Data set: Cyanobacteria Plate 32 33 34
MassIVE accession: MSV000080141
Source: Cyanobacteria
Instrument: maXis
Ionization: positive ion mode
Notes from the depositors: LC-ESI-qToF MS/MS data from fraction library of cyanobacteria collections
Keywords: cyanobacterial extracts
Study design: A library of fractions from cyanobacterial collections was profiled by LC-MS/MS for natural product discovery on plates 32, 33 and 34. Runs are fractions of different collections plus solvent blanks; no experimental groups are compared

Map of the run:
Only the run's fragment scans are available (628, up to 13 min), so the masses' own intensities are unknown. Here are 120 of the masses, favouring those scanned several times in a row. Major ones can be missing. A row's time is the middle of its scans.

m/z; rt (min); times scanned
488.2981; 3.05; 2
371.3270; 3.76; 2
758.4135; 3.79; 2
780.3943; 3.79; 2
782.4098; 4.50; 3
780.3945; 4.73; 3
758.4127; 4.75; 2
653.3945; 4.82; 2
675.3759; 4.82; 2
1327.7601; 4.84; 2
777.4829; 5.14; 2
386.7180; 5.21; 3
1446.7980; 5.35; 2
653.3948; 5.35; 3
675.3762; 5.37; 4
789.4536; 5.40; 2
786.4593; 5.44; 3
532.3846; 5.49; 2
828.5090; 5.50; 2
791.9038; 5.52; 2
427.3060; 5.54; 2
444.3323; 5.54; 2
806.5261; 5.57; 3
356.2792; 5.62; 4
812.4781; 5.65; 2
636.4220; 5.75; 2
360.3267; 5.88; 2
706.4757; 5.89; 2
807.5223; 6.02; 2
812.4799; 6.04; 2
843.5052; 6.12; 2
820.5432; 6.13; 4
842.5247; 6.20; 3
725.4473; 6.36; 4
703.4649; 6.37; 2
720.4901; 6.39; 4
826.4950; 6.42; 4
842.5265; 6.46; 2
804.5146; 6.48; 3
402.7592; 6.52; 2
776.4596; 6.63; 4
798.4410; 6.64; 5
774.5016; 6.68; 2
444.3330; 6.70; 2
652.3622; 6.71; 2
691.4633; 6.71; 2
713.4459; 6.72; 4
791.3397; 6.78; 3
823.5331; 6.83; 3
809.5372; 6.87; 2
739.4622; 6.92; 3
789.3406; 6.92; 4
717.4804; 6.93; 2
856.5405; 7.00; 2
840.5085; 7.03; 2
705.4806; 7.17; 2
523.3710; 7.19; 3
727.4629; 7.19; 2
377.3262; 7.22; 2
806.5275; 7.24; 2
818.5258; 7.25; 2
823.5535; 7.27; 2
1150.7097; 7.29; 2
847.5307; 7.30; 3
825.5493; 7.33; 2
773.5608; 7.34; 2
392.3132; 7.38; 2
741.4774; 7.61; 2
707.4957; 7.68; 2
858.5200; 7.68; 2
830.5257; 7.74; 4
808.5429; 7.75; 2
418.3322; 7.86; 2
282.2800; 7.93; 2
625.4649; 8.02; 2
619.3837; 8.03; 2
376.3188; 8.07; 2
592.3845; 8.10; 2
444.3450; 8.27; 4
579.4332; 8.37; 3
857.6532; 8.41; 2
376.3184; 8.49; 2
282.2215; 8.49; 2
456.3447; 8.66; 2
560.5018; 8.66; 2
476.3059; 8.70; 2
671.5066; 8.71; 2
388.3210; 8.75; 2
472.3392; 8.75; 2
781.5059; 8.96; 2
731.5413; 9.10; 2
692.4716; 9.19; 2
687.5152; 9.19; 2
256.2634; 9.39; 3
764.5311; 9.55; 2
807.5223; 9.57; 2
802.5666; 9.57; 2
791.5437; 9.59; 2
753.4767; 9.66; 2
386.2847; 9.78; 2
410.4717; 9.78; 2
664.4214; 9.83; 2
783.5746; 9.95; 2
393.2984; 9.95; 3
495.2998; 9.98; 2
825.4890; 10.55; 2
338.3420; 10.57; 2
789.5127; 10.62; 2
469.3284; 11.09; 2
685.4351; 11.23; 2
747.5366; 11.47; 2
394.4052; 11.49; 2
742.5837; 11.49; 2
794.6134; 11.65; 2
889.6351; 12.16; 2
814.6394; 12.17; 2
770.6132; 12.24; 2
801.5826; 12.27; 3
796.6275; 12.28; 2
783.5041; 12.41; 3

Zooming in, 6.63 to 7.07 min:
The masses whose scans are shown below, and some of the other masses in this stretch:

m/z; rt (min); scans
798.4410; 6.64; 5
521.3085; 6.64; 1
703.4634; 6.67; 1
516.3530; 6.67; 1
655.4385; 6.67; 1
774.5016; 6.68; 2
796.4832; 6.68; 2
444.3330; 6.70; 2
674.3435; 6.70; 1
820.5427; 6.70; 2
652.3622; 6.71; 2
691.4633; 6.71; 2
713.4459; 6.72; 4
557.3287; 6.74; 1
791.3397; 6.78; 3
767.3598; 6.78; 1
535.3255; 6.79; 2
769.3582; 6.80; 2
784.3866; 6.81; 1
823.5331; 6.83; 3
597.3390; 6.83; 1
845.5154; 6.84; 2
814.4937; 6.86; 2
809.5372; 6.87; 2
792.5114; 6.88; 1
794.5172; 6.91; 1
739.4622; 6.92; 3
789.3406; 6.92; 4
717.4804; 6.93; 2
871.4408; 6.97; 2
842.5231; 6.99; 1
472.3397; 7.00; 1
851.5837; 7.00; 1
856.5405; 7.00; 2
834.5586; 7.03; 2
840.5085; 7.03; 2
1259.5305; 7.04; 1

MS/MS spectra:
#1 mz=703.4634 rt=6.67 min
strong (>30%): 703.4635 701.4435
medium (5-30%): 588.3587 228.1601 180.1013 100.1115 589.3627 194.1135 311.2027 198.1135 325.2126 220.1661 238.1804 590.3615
Best ion formula, uncertain: C38H63N4O8+.
Peaks:
- 100.1115 C6H14N+
- 180.1013 C10H14NO2+
- 194.1135 C6H16N3O4+
- 198.1135 C10H16NO3+
- 220.1661 C9H22N3O3+
- 228.1601 C12H22NO3+
- 238.1804 C14H24NO2+
- 325.2126 C17H29N2O4+
- 588.3587 C36H48N2O5+•
- 703.4635 C38H63N4O8+ precursor

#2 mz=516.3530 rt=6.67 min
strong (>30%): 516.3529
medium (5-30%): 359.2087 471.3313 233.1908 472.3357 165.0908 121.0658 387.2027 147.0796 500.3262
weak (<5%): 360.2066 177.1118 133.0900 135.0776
Best ion formula, uncertain: C27H50NO8+.
Ranked candidates for C27H46O8 [M+NH4]+:
- CC(C)(C)CC(C)(C)c1ccc(OCCOCCOCCOCCOCCOCCOC=O)cc1 (in silico) (0.17)
- not listed (0.83)
Peaks:
- 121.0658 C8H9O+
- 147.0796 C10H11O+
- 165.0908 C10H13O2+
- 233.1908 C16H25O+
- 359.2087 C18H31O7+
- 387.2027 C19H31O8+
- 471.3313 C26H47O7+ (loss of CH3NO)
- 516.3529 C27H50NO8+ precursor

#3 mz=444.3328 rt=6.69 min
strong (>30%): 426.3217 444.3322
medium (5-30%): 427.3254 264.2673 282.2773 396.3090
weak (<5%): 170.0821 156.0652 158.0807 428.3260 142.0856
Best ion formula, uncertain: C24H46NO6+.
Peaks:
- 170.0821 C8H12NO3+
- 264.2673 C18H34N+
- 282.2773 C18H36NO+
- 396.3090 C23H42NO4+ (loss of CH4O2)
- 426.3217 C24H44NO5+ (loss of H2O)
- 444.3322 C24H46NO6+ precursor

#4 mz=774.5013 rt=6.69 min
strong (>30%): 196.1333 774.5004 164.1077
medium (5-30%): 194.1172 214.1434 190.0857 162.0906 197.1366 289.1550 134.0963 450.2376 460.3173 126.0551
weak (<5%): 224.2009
By mass alone: 164.1077 C10H14NO+, 134.0963 C9H12N+.

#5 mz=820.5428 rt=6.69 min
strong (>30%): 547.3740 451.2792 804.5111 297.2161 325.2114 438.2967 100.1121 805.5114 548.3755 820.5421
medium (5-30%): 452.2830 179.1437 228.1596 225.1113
C43H74N5O10+; most likely C43H73N5O10 as [M+H]+. No structure assigned. Likely class: Peptidomimetics.
Peaks:
- 100.1121 C6H14N+
- 179.1437 C12H19O+
- 225.1113 C12H17O4+
- 228.1596 C12H22NO3+
- 297.2161 C16H29N2O3+
- 325.2114 C17H29N2O4+
- 438.2967 C23H40N3O5+
- 451.2792 C24H39N2O6+
- 547.3740 C31H51N2O6+
- 804.5111 C42H70N5O10+ (loss of CH4)
- 820.5421 C43H74N5O10+ precursor

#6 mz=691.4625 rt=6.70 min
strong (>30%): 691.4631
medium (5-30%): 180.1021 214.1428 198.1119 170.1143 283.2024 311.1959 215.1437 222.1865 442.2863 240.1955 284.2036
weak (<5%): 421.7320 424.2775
C37H63N4O8+; most likely C37H62N4O8 as [M+H]+. No structure assigned. Likely class: Peptidomimetics. This scan alone may not settle the call.
Peaks:
- 180.1021 C10H14NO2+
- 198.1119 C10H16NO3+
- 214.1428 C11H20NO3+
- 215.1437 C15H19O+
- 222.1865 C14H24NO+
- 240.1955 C14H26NO2+
- 283.2024 C15H27N2O3+
- 311.1959 C16H27N2O4+
- 691.4631 C37H63N4O8+ precursor

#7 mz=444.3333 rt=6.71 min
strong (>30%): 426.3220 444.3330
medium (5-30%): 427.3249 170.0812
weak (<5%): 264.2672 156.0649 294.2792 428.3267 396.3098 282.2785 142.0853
Best ion formula, uncertain: C24H46NO6+.
Peaks:
- 156.0649 C7H10NO3+
- 170.0812 C8H12NO3+
- 264.2672 C18H34N+
- 426.3220 C24H44NO5+ (loss of H2O)
- 444.3330 C24H46NO6+ precursor

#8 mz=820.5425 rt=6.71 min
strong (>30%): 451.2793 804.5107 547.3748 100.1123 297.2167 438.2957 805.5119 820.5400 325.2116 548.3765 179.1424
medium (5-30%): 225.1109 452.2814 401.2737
C43H74N5O10+; most likely C43H73N5O10 as [M+H]+. No structure assigned. Likely class: Peptidomimetics.
Peaks:
- 100.1123 C6H14N+
- 179.1424 C12H19O+
- 297.2167 C16H29N2O3+
- 325.2116 C17H29N2O4+
- 401.2737 C19H37N4O5+
- 438.2957 C23H40N3O5+
- 451.2793 C24H39N2O6+
- 547.3748 C31H51N2O6+
- 804.5107 C42H70N5O10+ (loss of CH4)
- 820.5400 C43H74N5O10+ precursor

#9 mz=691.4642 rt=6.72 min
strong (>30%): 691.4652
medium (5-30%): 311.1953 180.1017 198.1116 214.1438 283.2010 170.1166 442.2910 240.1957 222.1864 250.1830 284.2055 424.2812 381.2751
C37H63N4O8+; most likely C37H62N4O8 as [M+H]+. No structure assigned. Likely class: Peptidomimetics. This scan alone may not settle the call.
Peaks:
- 170.1166 C9H16NO2+
- 180.1017 C10H14NO2+
- 198.1116 C10H16NO3+
- 214.1438 C11H20NO3+
- 222.1864 C14H24NO+
- 240.1957 C14H26NO2+
- 283.2010 C15H27N2O3+
- 311.1953 C16H27N2O4+
- 381.2751 C21H37N2O4+
- 424.2812 C22H38N3O5+
- 442.2910 C22H40N3O6+
- 691.4652 C37H63N4O8+ precursor

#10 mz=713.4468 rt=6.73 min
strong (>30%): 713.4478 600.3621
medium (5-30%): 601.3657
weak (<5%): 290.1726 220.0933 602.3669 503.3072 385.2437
Elutes with scan 6, and together they fit one molecule, C37H62N4O8, as [M+H]+ there and [M+Na]+ here. That would make the ion C37H62N4NaO8+.
Ranked candidates for C37H62N4O8 [M+Na]+:
- C=CCCCC1OC(=O)C(C(C)C)N(C)C(=O)C2CCCN2C(=O)C(C(C)C)OC(=O)C(C(C)CC)N(C)C(=O)C(C(C)C)NC(=O)C1C (in silico) (0.10)
- not listed (0.90)

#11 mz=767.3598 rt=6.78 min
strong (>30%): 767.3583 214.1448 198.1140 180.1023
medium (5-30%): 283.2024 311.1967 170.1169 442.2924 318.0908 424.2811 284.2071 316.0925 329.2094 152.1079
Best ion formula, uncertain: C37H60BrN4O8+. Likely class: Peptidomimetics.
Ranked candidates for C37H59BrN4O8 [M+H]+:
- Odobromoamide, CCC(C)C1C(=O)OC(C(C)C)C(=O)N2CCCC2C(=O)N(C)C(C(C)C)C(=O)OC(CCCC#CBr)C(C)C(=O)NC(C(C)C)C(=O)N1C (0.14)
- CC(C)C1NC(=O)C(C)C(CCCCC#CBr)OC(=O)C(C(C)C)N(C)C(=O)C2CCCN2C(=O)C(C(C)C)OC(=O)C(C(C)C)N(C)C1=O (in silico) (0.03)
- not listed (0.83)
Peaks:
- 152.1079 C9H14NO+
- 170.1169 C9H16NO2+
- 180.1023 C10H14NO2+
- 198.1140 C13H14N2+•
- 214.1448 C11H20NO3+
- 283.2024 C15H27N2O3+
- 311.1967 C16H27N2O4+
- 318.0908 C23H12NO+
- 424.2811 C22H38N3O5+
- 767.3583 C37H60BrN4O8+ precursor

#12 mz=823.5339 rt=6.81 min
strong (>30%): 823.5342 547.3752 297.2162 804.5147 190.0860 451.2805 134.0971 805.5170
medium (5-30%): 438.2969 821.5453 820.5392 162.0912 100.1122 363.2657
By mass alone: 134.0971 C9H12N+, 100.1122 C6H14N+.

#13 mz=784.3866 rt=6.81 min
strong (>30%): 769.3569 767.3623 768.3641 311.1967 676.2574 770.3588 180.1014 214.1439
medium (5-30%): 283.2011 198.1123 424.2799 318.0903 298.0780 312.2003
C37H63BrN5O8+; most likely C37H59BrN4O8 as [M+NH4]+. No structure assigned.
Ranked candidates for C37H59BrN4O8 [M+NH4]+:
- Odobromoamide, CCC(C)C1C(=O)OC(C(C)C)C(=O)N2CCCC2C(=O)N(C)C(C(C)C)C(=O)OC(CCCC#CBr)C(C)C(=O)NC(C(C)C)C(=O)N1C (0.29)
- not listed (0.71)
Peaks:
- 180.1014 C10H14NO2+
- 198.1123 C10H16NO3+
- 214.1439 C11H20NO3+
- 283.2011 C15H27N2O3+
- 311.1967 C16H27N2O4+
- 424.2799 C22H38N3O5+
- 767.3623 C37H60BrN4O8+ (loss of NH3)
- 768.3641 C37H61BrN4O8+•
- 769.3569 C36H60BrN5O8+•

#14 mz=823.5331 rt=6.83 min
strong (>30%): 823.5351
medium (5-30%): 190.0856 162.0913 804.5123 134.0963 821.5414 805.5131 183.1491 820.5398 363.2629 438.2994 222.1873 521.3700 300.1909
By mass alone: 134.0963 C9H12N+.

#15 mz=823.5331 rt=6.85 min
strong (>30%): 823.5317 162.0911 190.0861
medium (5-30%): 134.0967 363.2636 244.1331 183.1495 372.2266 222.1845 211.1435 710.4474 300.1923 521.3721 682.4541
By mass alone: 134.0967 C9H12N+.

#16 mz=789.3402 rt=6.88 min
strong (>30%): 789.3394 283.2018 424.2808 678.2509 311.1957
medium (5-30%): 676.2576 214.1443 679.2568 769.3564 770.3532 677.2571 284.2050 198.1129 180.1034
C37H59BrN4NaO8+; most likely C37H59BrN4O8 as [M+Na]+. No structure assigned. Another ion of the same compound would help confirm this.
Peaks:
- 198.1129 C10H16NO3+
- 214.1443 C11H20NO3+
- 789.3394 C37H59BrN4NaO8+ precursor

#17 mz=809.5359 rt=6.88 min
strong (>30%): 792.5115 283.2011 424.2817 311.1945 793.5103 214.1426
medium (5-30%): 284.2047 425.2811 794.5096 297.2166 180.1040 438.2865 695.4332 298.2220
Neutral losses: NH3 to 792.5115.

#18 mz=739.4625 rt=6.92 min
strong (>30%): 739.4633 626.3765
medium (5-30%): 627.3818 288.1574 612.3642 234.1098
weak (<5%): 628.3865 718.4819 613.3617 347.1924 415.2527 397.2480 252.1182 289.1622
C39H64N4NaO8+; most likely C39H64N4O8 as [M+Na]+. No structure assigned. Likely class: Peptidomimetics.
Ranked candidates for C39H64N4O8 [M+Na]+:
- Veraguamide E, C#CCCCC1OC(=O)C(C(C)C)N(C)C(=O)C2CCCN2C(=O)C(C(C)CC)OC(=O)C(C(C)CC)N(C)C(=O)C(C(C)CC)NC(=O)C1C (0.19)
- C#CCCCCC1OC(=O)C(C(C)C)N(C)C(=O)C2CCCN2C(=O)C(C(C)CC)OC(=O)C(C(C)CC)N(C)C(=O)C(C(C)C)NC(=O)C1C (in silico) (0.04)
- C#CCCCCC1OC(=O)C(C(C)CC)N(C)C(=O)C2CCCN2C(=O)C(C(C)CC)OC(=O)C(C(C)C)N(C)C(=O)C(C(C)C)NC(=O)C1C (in silico) (0.03)
- not listed (0.74)
Peaks:
- 252.1182 C8H18N3O6+
- 627.3818 C33H54N3NaO7+•
- 739.4633 C39H64N4NaO8+ precursor

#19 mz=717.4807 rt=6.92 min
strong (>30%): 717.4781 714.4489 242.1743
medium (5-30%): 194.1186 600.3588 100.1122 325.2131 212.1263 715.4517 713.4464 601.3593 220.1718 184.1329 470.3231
Comes out with scan 18, and together they fit one molecule, C39H64N4O8, as [M+Na]+ there and [M+H]+ here. That would make the ion C39H65N4O8+.
Ranked candidates for C39H64N4O8 [M+H]+:
- Veraguamide E, C#CCCCC1OC(=O)C(C(C)C)N(C)C(=O)C2CCCN2C(=O)C(C(C)CC)OC(=O)C(C(C)CC)N(C)C(=O)C(C(C)CC)NC(=O)C1C (0.24)
- C#CCCCC1OC(=O)C(C(C)CC)N(C)C(=O)C2CCCN2C(=O)C(C(C)CC)OC(=O)C(C(C)CC)N(C)C(=O)C(C(C)C)NC(=O)C1C (0.07)
- not listed (0.69)
Peaks:
- 100.1122 C6H14N+
- 184.1329 C10H18NO2+
- 194.1186 C11H16NO2+
- 212.1263 C9H16N4O2+•
- 242.1743 C13H24NO3+
- 325.2131 C17H29N2O4+
- 601.3593 C32H49N4O7+
- 717.4781 C39H65N4O8+ precursor

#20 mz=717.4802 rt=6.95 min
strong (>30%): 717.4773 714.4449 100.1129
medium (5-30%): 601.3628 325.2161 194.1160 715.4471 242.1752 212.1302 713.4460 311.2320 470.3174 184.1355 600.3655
Elutes with scan 18, and together they fit one molecule, C39H64N4O8, as [M+Na]+ there and [M+H]+ here. That would make the ion C39H65N4O8+.
Ranked candidates for C39H64N4O8 [M+H]+:
- C#CCCCC1OC(=O)C(C(C)CC)N(C)C(=O)C2CCCN2C(=O)C(C(C)CC)OC(=O)C(C(C)CC)N(C)C(=O)C(C(C)C)NC(=O)C1C (0.14)
- Veraguamide E, C#CCCCC1OC(=O)C(C(C)C)N(C)C(=O)C2CCCN2C(=O)C(C(C)CC)OC(=O)C(C(C)CC)N(C)C(=O)C(C(C)CC)NC(=O)C1C (0.14)
- not listed (0.72)
Peaks:
- 100.1129 C6H14N+
- 212.1302 C14H16N2+•
- 242.1752 C13H24NO3+
- 311.2320 C17H31N2O3+
- 325.2161 C22H29O2+
- 600.3655 C33H50N3O7+
- 601.3628 C32H49N4O7+
- 717.4773 C39H65N4O8+ precursor

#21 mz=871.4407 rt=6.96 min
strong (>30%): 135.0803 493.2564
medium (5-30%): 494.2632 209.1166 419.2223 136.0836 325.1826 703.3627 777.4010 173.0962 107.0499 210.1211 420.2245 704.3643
C54H63O10+; most likely C54H62O10 as [M+H]+. No structure assigned. Likely class: Benzene and substituted derivatives.
Ranked candidates for C54H62O10 [M+H]+:
- CC(C)(c1ccc(O)cc1)c1ccc(OCC(O)COc2ccc(C(C)(C)c3ccc(OCC(O)COc4ccc(C(C)(C)c5ccc(OCC(O)CO)cc5)cc4)cc3)cc2)cc1 (in silico) (0.19)
- not listed (0.81)
Peaks:
- 107.0499 C7H7O+
- 135.0803 C9H11O+
- 173.0962 C12H13O+
- 209.1166 C12H17O3+
- 419.2223 C27H31O4+
- 493.2564 C30H37O6+
- 703.3627 C45H51O7+
- 777.4010 C48H57O9+ (loss of C6H6O)

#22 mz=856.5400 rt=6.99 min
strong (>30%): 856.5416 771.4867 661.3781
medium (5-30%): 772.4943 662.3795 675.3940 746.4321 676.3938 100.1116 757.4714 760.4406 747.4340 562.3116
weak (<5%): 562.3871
C44H75N5NaO10+; most likely C44H75N5O10 as [M+Na]+. No structure assigned. Likely class: Peptidomimetics.
Ranked candidates for C44H75N5O10 [M+Na]+:
- Aurilide B, CCC=C(C)C1OC(=O)C(C)N(C)C(=O)C(C(C)C)NC(=O)CN(C)C(=O)C(C(C)CC)N(C)C(=O)C(C(C)C)NC(=O)C(C(C)CC)OC(=O)C(C)=CCC(O)C1C (0.10)
- Aurilide A, CCC=C(C)C1OC(=O)C(C)N(C)C(=O)C(C(C)C)NC(=O)CN(C)C(=O)C(CC(C)C)N(C)C(=O)C(C(C)C)NC(=O)C(C(C)CC)OC(=O)C(C)=CCC(O)C1C (0.04)
- not listed (0.86)
Peaks:
- 100.1116 C6H14N+
- 676.3938 C34H54N5O9+
- 856.5416 C44H75N5NaO10+ precursor

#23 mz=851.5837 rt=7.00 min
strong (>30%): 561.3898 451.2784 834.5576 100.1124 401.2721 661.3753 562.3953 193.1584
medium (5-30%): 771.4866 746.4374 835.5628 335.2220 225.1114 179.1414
Elutes with scan 22, and together they fit one molecule, C44H75N5O10, as [M+Na]+ there and [M+NH4]+ here. That would make the ion C44H79N6O10+.
Ranked candidates for C44H75N5O10 [M+NH4]+:
- Aurilide A, CCC=C(C)C1OC(=O)C(C)N(C)C(=O)C(C(C)C)NC(=O)CN(C)C(=O)C(CC(C)C)N(C)C(=O)C(C(C)C)NC(=O)C(C(C)CC)OC(=O)C(C)=CCC(O)C1C (0.13)
- Aurilide B, CCC=C(C)C1OC(=O)C(C)N(C)C(=O)C(C(C)C)NC(=O)CN(C)C(=O)C(C(C)CC)N(C)C(=O)C(C(C)C)NC(=O)C(C(C)CC)OC(=O)C(C)=CCC(O)C1C (0.12)
- not listed (0.75)
Peaks:
- 100.1124 C6H14N+
- 179.1414 C10H17N3+•
- 193.1584 C13H21O+
- 225.1114 C12H17O4+
- 561.3898 C32H53N2O6+
- 834.5576 C44H76N5O10+ (loss of NH3)

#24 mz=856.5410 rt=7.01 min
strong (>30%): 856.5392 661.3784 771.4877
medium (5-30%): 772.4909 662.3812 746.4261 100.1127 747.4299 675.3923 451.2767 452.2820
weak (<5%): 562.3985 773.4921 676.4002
C44H75N5NaO10+; most likely C44H75N5O10 as [M+Na]+. No structure assigned. Likely class: Peptidomimetics.
Ranked candidates for C44H75N5O10 [M+Na]+:
- Aurilide B, CCC=C(C)C1OC(=O)C(C)N(C)C(=O)C(C(C)C)NC(=O)CN(C)C(=O)C(C(C)CC)N(C)C(=O)C(C(C)C)NC(=O)C(C(C)CC)OC(=O)C(C)=CCC(O)C1C (0.10)
- Aurilide A, CCC=C(C)C1OC(=O)C(C)N(C)C(=O)C(C(C)C)NC(=O)CN(C)C(=O)C(CC(C)C)N(C)C(=O)C(C(C)C)NC(=O)C(C(C)CC)OC(=O)C(C)=CCC(O)C1C (0.04)
- not listed (0.86)
Peaks:
- 100.1127 C6H14N+
- 676.4002 C35H59NNaO10+
- 746.4261 C36H61N5NaO10+
- 856.5392 C44H75N5NaO10+ precursor

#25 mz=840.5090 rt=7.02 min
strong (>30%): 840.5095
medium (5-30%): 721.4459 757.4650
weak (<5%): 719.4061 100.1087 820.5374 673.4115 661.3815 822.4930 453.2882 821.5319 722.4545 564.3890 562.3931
C43H71N5NaO10+; most likely C43H71N5O10 as [M+Na]+. No structure assigned. This scan alone may not settle the call.
Peaks:
- 822.4930 C43H69N5NaO9+ (loss of H2O)

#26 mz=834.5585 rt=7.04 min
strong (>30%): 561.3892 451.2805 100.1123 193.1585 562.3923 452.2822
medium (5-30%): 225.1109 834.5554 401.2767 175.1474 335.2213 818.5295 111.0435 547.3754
Appears at about the same time as scan 22, and the two masses fit one molecule, C44H75N5O10, as [M+Na]+ there and [M+H]+ here. That would make the ion C44H76N5O10+.
Ranked candidates for C44H75N5O10 [M+H]+:
- Aurilide A, CCC=C(C)C1OC(=O)C(C)N(C)C(=O)C(C(C)C)NC(=O)CN(C)C(=O)C(CC(C)C)N(C)C(=O)C(C(C)C)NC(=O)C(C(C)CC)OC(=O)C(C)=CCC(O)C1C (0.07)
- Aurilide B, CCC=C(C)C1OC(=O)C(C)N(C)C(=O)C(C(C)C)NC(=O)CN(C)C(=O)C(C(C)CC)N(C)C(=O)C(C(C)C)NC(=O)C(C(C)CC)OC(=O)C(C)=CCC(O)C1C (0.05)
- not listed (0.88)
Peaks:
- 100.1123 C6H14N+
- 111.0435 C6H7O2+
- 175.1474 C13H19+
- 193.1585 C13H21O+
- 225.1109 C12H17O4+
- 401.2767 C19H37N4O5+
- 451.2805 C24H39N2O6+
- 547.3754 C31H51N2O6+
- 818.5295 C43H72N5O10+ (loss of CH4)
- 834.5554 C44H76N5O10+ precursor

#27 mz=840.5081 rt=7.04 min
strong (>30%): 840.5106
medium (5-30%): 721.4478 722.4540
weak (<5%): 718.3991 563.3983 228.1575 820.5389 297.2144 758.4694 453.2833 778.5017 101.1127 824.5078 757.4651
C43H71N5NaO10+; most likely C43H71N5O10 as [M+Na]+. No structure assigned. This scan alone may not settle the call.
Peaks:
- 228.1575 C10H23NNaO3+
- 840.5106 C43H71N5NaO10+ precursor

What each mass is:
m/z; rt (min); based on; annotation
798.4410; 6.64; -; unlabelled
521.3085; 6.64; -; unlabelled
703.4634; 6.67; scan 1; tentatively C38H63N4O8+
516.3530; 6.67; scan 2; tentatively C27H50NO8+
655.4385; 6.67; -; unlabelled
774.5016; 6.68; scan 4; unlabelled
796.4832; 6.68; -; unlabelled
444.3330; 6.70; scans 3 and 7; tentatively C24H46NO6+
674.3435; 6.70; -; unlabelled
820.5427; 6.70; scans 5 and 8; probably C43H73N5O10 [M+H]+
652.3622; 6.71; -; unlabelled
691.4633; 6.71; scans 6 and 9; probably C37H62N4O8 [M+H]+
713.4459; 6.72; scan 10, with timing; probably [M+Na]+ of the molecule that gives 691.4633 (C37H62N4O8)
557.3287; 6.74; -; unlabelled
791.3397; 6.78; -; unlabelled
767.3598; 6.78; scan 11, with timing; probably [M+H]+ of the molecule that gives 784.3866 (C37H59BrN4O8)
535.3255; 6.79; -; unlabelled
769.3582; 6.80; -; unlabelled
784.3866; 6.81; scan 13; probably C37H59BrN4O8 [M+NH4]+
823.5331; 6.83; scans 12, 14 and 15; unlabelled
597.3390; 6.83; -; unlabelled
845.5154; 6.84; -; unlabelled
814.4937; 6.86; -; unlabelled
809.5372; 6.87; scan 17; unlabelled
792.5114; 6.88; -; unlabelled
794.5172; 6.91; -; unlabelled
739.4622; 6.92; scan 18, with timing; probably [M+Na]+ of the molecule that gives 717.4804 (C39H64N4O8)
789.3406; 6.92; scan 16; probably C37H59BrN4O8 [M+Na]+
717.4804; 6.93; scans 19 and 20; probably C39H64N4O8 [M+H]+
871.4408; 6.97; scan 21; probably C54H62O10 [M+H]+
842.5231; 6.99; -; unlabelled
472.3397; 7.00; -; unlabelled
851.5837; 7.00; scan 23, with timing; probably [M+NH4]+ of the molecule that gives 834.5586 (C44H75N5O10)
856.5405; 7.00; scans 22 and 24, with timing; probably [M+Na]+ of the molecule that gives 834.5586 (C44H75N5O10)
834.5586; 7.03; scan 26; probably C44H75N5O10 [M+H]+
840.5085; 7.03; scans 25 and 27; probably C43H71N5O10 [M+Na]+
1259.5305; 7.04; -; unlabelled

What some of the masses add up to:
- At 6.71 min, 2 masses probably come from one molecule, C37H62N4O8: 691.4633 [M+H]+ and 713.4459 [M+Na]+.
- At 6.81 min, 2 masses probably come from one molecule, C37H59BrN4O8: 784.3866 [M+NH4]+ and 767.3598 [M+H]+.
- At 6.93 min, 2 masses probably come from one molecule, C39H64N4O8: 717.4804 [M+H]+ and 739.4622 [M+Na]+.
- At 7.03 min, 3 masses probably come from one molecule, C44H75N5O10: 834.5586 [M+H]+, 856.5405 [M+Na]+ and 851.5837 [M+NH4]+.